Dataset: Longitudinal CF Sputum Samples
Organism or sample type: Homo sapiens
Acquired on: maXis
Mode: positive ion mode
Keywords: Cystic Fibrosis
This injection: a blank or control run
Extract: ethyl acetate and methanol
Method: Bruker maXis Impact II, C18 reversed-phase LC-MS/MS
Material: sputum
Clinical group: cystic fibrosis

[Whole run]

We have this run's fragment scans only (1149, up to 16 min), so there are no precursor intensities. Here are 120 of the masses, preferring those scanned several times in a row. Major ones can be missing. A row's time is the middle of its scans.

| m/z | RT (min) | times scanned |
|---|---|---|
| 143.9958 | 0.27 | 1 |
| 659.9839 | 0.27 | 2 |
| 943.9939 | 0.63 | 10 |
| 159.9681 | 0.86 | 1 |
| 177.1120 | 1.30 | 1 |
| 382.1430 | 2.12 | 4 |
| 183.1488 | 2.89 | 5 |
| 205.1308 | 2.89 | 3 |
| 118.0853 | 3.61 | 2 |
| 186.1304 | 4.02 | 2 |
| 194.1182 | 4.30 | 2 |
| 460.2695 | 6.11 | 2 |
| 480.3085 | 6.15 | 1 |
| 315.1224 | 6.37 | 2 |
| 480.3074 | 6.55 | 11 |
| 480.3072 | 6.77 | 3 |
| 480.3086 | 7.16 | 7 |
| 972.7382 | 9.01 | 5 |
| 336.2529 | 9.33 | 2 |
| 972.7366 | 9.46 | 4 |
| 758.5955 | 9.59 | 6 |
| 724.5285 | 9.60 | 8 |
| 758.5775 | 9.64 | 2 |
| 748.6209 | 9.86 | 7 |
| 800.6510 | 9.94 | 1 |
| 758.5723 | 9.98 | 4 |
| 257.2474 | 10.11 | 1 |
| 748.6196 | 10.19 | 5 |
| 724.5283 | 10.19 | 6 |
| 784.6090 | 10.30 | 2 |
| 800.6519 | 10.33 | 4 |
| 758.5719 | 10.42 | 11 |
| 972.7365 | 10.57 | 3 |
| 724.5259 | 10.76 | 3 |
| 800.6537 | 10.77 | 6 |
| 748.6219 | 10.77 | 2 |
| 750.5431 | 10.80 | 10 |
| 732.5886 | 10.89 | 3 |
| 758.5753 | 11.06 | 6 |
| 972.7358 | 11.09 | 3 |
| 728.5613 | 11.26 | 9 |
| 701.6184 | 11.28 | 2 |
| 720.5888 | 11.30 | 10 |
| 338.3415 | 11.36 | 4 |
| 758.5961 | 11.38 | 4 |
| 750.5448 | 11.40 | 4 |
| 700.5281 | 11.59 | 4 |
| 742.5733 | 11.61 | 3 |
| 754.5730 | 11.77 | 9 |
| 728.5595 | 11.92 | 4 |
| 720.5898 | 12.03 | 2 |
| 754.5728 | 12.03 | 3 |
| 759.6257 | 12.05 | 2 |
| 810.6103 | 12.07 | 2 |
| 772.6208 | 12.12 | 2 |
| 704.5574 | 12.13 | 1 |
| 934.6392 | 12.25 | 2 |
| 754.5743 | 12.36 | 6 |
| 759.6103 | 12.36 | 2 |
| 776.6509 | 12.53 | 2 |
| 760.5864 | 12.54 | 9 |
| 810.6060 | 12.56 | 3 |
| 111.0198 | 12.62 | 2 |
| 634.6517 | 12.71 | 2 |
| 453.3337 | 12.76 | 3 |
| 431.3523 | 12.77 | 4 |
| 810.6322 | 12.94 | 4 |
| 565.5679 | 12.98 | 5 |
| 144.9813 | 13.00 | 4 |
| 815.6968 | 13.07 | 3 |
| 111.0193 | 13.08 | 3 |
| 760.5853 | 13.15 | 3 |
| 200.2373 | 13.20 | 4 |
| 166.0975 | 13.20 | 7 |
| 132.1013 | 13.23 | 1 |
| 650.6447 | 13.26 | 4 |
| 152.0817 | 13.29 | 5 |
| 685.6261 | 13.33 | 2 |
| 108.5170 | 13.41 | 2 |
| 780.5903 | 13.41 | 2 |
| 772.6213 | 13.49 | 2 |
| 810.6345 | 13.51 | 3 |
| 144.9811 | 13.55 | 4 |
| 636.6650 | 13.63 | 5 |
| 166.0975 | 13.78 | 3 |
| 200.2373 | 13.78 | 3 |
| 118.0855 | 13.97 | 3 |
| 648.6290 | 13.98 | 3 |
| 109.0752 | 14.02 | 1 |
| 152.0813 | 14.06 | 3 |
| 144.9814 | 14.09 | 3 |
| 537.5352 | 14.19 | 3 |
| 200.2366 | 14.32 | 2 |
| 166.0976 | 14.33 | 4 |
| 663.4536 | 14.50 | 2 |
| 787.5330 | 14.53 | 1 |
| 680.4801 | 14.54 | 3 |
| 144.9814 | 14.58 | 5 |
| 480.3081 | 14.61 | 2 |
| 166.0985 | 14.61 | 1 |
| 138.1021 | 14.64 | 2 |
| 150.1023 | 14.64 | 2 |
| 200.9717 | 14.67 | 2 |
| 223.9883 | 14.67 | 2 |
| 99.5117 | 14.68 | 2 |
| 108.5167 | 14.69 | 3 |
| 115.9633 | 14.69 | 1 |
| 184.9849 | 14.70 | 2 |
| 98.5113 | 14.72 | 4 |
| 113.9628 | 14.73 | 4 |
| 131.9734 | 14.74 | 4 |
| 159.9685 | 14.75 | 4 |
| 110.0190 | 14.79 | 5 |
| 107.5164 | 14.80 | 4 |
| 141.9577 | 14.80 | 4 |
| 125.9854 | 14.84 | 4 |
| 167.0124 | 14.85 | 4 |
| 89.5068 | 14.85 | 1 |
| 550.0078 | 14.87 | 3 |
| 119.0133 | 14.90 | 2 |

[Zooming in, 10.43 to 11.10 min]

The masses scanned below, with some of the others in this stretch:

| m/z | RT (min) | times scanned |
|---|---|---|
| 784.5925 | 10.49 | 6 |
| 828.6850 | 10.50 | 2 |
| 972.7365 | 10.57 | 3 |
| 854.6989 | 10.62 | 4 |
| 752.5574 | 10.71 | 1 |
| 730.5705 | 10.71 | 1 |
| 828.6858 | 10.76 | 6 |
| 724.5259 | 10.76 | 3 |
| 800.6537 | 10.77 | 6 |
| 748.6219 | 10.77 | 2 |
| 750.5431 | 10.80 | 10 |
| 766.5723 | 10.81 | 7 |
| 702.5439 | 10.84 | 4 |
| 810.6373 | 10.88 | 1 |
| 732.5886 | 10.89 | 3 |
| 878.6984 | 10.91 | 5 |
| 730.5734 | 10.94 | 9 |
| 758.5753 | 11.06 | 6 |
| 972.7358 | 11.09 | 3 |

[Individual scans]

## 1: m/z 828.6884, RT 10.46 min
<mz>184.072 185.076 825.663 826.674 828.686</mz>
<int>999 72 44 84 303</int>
Best ion formula, uncertain: C48H95NO7P+.

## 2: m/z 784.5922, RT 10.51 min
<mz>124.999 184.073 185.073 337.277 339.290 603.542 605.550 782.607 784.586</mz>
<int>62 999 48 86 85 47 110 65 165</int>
A weak lead: SM 38:5;O3, C43H79N2O7P, [M+NH4]+.

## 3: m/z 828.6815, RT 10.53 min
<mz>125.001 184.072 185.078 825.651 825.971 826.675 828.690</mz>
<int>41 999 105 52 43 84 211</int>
ether phosphatidylcholine; PC O-40:2; C48H94NO7P; [M+H]+.
Annotated peaks: 125.001 = C2H6O4P+; 828.690 = C48H95NO7P+ (precursor)

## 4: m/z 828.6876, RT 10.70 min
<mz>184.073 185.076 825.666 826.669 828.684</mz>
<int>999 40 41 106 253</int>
Best ion formula, uncertain: C48H95NO7P+.

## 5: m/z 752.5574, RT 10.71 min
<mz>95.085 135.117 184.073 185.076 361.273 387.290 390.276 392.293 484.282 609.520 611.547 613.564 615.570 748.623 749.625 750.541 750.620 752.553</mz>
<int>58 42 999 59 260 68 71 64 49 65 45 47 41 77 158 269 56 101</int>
Best ion formula, uncertain: C41H80NNaO7P+. Another ion of the same compound would help confirm this.
Annotated peaks: 95.085 = C7H11+; 135.117 = C10H15+; 387.290 = C25H39O3+; 484.282 = C23H44NNaO6P+; 613.564 = C38H78O3P+ (C3H2NNaO4 lost); 615.570 = C39H76NaO3+ (C2H4NO4P lost); 752.553 = C41H80NNaO7P+ (precursor)

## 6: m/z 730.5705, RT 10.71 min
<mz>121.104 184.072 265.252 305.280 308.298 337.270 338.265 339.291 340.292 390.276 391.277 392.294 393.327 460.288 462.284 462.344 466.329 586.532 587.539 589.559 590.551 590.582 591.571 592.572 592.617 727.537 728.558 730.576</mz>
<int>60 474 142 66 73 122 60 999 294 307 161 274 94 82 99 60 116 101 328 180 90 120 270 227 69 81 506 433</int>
Best ion formula, uncertain: C41H81NO7P+.
Annotated peaks: 265.252 = C18H33O+; 305.280 = C21H37O+; 337.270 = C21H37O3+; 338.265 = C20H36NO3+; 466.329 = C23H49NO6P+; 586.532 = C35H73NO3P+ (C6H8O4 lost); 587.539 = C39H71O3+; 589.559 = C39H73O3+ (C2H8NO4P lost); 590.551 = C38H72NO3+ (C3H9O4P lost); 591.571 = C39H75O3+ (C2H6NO4P lost); 730.576 = C41H81NO7P+ (precursor)

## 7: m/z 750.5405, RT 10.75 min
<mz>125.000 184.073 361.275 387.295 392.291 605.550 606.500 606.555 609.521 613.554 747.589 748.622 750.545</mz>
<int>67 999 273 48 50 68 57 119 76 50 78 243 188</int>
Composition C43H77NO7P+; not identified further. A better scan would help confirm this.
Annotated peaks: 125.000 = C2H6O4P+; 605.550 = C39H73O4+ (C4H4NO3P lost); 606.500 = C37H69NO3P+ (C6H8O4 lost); 606.555 = C42H72NO+ (CH5O6P lost); 613.554 = C41H73O3+ (C2H4NO4P lost); 750.545 = C43H77NO7P+ (precursor)

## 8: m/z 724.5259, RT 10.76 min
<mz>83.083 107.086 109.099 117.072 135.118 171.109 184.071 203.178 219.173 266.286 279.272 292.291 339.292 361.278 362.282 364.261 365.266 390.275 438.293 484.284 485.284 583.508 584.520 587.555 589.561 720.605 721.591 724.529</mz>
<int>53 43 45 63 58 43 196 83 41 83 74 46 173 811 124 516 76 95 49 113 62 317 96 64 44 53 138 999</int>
Composition C41H75NO7P+; not identified further.
Annotated peaks: 107.086 = C8H11+; 203.178 = C15H23+; 219.173 = C15H23O+; 266.286 = C18H36N+; 438.293 = C21H45NO6P+; 484.284 = C25H43NO6P+; 583.508 = C39H67O3+ (C2H8NO4P lost); 724.529 = C41H75NO7P+ (precursor)

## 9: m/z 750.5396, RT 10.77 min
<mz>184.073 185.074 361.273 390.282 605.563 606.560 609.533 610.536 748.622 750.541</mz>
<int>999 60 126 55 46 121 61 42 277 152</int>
Composition C43H77NO7P+; not identified further. A better scan would help confirm this.
Annotated peaks: 361.273 = C23H37O3+; 606.560 = C42H72NO+ (CH5O6P lost); 609.533 = C38H74O3P+ (C5H3NO4 lost); 750.541 = C43H77NO7P+ (precursor)

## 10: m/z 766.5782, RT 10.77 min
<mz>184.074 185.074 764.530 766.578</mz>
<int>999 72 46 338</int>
Best ion formula, uncertain: C44H81NO7P+.

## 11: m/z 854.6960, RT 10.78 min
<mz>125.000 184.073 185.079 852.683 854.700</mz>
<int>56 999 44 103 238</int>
ether phosphatidylcholine; PC O-42:3; C50H96NO7P; [M+H]+.
Annotated peaks: 125.000 = C2H6O4P+; 185.079 = C9H13O4+; 854.700 = C50H97NO7P+ (precursor)

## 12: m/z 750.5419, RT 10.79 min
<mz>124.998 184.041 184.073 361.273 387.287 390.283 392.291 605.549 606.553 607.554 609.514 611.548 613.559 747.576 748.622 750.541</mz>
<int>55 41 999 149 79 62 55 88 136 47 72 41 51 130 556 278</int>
Best ion formula, uncertain: C43H77NO7P+. Class: Glycerophospholipids. A better scan would help confirm this.
Annotated peaks: 124.998 = C2H6O4P+; 361.273 = C23H37O3+; 387.287 = C25H39O3+; 605.549 = C39H73O4+ (C4H4NO3P lost); 613.559 = C41H73O3+ (C2H4NO4P lost); 750.541 = C43H77NO7P+ (precursor)

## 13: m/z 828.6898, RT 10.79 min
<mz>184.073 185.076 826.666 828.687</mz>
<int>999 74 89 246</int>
Best ion formula, uncertain: C48H95NO7P+.

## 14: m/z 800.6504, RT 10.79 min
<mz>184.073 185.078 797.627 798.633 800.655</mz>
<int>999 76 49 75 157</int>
Lipid: PC O-38:2 (C46H90NO7P, [M+H]+).

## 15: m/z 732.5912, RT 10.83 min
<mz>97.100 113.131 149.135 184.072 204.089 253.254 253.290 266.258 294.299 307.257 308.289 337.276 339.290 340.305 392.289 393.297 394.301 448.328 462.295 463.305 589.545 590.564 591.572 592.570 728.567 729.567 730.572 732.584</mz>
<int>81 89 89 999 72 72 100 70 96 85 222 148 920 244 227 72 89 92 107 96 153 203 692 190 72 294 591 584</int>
Best ion formula, uncertain: C41H83NO7P+. Class: Glycerophospholipids.
Annotated peaks: 97.100 = C7H13+; 113.131 = C8H17+; 253.290 = C18H37+; 339.290 = C21H39O3+; 392.289 = C20H43NO4P+; 393.297 = C24H41O4+; 462.295 = C23H45NO6P+; 590.564 = C35H77NO3P+ (C6H6O4 lost); 591.572 = C39H75O3+ (C2H8NO4P lost); 732.584 = C41H83NO7P+ (precursor)

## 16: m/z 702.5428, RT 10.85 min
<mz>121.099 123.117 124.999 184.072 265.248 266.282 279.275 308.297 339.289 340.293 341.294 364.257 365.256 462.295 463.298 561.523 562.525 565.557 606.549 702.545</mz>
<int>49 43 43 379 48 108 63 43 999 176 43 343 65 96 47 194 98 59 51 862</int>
Composition C39H77NO7P+; not identified further. Class: Glycerophospholipids.
Annotated peaks: 123.117 = C9H15+; 124.999 = C2H6O4P+; 266.282 = C18H36N+; 339.289 = C21H39O3+; 364.257 = C18H39NO4P+; 462.295 = C23H45NO6P+; 561.523 = C37H69O3+ (C2H8NO4P lost); 565.557 = C37H73O3+ (C2H4NO4P lost); 606.549 = C38H72NO4+ (CH5O3P lost); 702.545 = C39H77NO7P+ (precursor)

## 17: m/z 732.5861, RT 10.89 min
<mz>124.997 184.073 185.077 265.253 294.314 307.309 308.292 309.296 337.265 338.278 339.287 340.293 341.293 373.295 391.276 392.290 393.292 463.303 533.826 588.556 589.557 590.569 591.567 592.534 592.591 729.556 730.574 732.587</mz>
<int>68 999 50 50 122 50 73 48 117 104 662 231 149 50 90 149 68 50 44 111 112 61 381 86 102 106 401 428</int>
Best ion formula, uncertain: C41H83NO7P+.
Annotated peaks: 265.253 = C18H33O+; 294.314 = C20H40N+; 308.292 = C20H38NO+; 338.278 = C17H41NO3P+; 339.287 = C21H39O3+; 392.290 = C20H43NO4P+; 589.557 = C39H73O3+; 591.567 = C39H75O3+ (C2H8NO4P lost); 732.587 = C41H83NO7P+ (precursor)

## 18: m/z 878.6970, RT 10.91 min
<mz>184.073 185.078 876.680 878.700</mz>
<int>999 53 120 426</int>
ether phosphatidylcholine; PC O-44:5; C52H96NO7P; [M+H]+. Sum composition; the individual chains are not resolved.

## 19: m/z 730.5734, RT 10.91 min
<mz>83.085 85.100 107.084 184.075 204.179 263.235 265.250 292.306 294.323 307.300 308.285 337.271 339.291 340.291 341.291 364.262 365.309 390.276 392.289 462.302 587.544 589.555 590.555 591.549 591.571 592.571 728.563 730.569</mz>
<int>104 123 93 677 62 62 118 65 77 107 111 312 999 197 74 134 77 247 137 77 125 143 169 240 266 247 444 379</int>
Best ion formula, uncertain: C41H81NO7P+.
Annotated peaks: 83.085 = C6H11+; 85.100 = C6H13+; 107.084 = C8H11+; 263.235 = C18H31O+; 265.250 = C18H33O+; 307.300 = C21H39O+; 337.271 = C21H37O3+; 392.289 = C20H43NO4P+; 589.555 = C39H73O3+ (C2H8NO4P lost); 591.549 = C35H76O4P+ (C6H5NO3 lost); 591.571 = C39H75O3+ (C2H6NO4P lost)

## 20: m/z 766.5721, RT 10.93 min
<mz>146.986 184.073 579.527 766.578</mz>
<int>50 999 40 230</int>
Composition C44H81NO7P+; not identified further. A better scan would help confirm this.

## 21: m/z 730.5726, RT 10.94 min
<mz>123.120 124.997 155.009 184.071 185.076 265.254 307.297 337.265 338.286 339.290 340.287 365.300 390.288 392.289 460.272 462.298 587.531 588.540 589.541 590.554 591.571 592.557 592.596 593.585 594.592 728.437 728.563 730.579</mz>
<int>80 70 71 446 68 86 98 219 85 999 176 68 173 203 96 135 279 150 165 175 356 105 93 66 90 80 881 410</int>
Likely formula C41H80NO7P ([M+H]+, ion C41H81NO7P+). Class: Glycerophospholipids.
Annotated peaks: 155.009 = C3H8O5P+; 265.254 = C18H33O+; 307.297 = C21H39O+; 338.286 = C24H36N+; 339.290 = C21H39O3+; 392.289 = C20H43NO4P+; 462.298 = C23H45NO6P+; 591.571 = C39H75O3+ (C2H6NO4P lost); 593.585 = C39H77O3+ (C2H4NO4P lost); 730.579 = C41H81NO7P+ (precursor)

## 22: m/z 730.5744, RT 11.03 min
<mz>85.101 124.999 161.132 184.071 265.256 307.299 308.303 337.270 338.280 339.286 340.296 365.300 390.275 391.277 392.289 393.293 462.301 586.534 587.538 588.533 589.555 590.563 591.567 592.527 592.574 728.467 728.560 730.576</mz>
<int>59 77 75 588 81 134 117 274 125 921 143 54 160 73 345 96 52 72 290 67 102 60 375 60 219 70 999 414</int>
Best ion formula, uncertain: C41H81NO7P+. Class: Glycerophospholipids.
Annotated peaks: 85.101 = C6H13+; 124.999 = C2H6O4P+; 161.132 = C12H17+; 307.299 = C21H39O+; 337.270 = C21H37O3+; 338.280 = C17H41NO3P+; 339.286 = C21H39O3+; 392.289 = C20H43NO4P+; 587.538 = C39H71O3+; 588.533 = C38H70NO3+; 589.555 = C39H73O3+ (C2H8NO4P lost); 590.563 = C35H77NO3P+ (C6H4O4 lost); 591.567 = C39H75O3+ (C2H6NO4P lost); 592.527 = C37H70NO4+ (C4H11O3P lost); 730.576 = C41H81NO7P+ (precursor)

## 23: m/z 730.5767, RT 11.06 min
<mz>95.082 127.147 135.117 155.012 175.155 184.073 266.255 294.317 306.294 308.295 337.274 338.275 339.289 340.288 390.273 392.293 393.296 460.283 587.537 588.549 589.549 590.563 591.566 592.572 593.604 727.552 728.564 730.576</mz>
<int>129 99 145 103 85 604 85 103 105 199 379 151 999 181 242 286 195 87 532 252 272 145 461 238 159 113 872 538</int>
Best ion formula, uncertain: C41H81NO7P+.
Annotated peaks: 127.147 = C9H19+; 135.117 = C10H15+; 294.317 = C20H40N+; 308.295 = C20H38NO+; 337.274 = C21H37O3+; 339.289 = C21H39O3+; 390.273 = C20H41NO4P+; 393.296 = C24H41O4+; 460.283 = C23H43NO6P+; 587.537 = C39H71O3+; 590.563 = C35H77NO3P+ (C6H4O4 lost); 730.576 = C41H81NO7P+ (precursor)

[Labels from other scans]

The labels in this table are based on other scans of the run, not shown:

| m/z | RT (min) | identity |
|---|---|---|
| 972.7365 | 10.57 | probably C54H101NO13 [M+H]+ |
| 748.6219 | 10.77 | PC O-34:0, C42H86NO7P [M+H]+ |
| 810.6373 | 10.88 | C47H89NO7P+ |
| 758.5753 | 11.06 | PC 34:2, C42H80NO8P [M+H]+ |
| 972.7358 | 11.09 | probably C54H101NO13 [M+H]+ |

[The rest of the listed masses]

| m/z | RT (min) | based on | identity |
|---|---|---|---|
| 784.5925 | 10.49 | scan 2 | tentatively SM 38:5;O3, C43H79N2O7P [M+NH4]+ |
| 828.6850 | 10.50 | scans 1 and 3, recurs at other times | PC O-40:2, C48H94NO7P [M+H]+ (perhaps background, or a peak's tail) |
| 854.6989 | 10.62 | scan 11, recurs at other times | PC O-42:3, C50H96NO7P [M+H]+ (perhaps background, or a peak's tail) |
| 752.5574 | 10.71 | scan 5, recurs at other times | tentatively C41H80NNaO7P+ (perhaps background, or a peak's tail) |
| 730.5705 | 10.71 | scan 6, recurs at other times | tentatively C41H81NO7P+ (perhaps background, or a peak's tail) |
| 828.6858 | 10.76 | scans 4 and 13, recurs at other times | tentatively C48H95NO7P+ (perhaps background, or a peak's tail) |
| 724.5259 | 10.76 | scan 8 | C41H75NO7P+ |
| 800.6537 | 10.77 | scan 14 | PC O-38:2, C46H90NO7P [M+H]+ |
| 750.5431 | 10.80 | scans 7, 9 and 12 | probably C43H77NO7P+ |
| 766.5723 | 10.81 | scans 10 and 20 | tentatively C44H81NO7P+ |
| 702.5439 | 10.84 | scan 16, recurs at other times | C39H77NO7P+ (perhaps background, or a peak's tail) |
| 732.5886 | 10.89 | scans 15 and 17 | tentatively C41H83NO7P+ |
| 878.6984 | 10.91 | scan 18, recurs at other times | PC O-44:5, C52H96NO7P [M+H]+ (perhaps background, or a peak's tail) |
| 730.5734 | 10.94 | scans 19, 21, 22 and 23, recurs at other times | probably C41H80NO7P [M+H]+ (perhaps background, or a peak's tail) |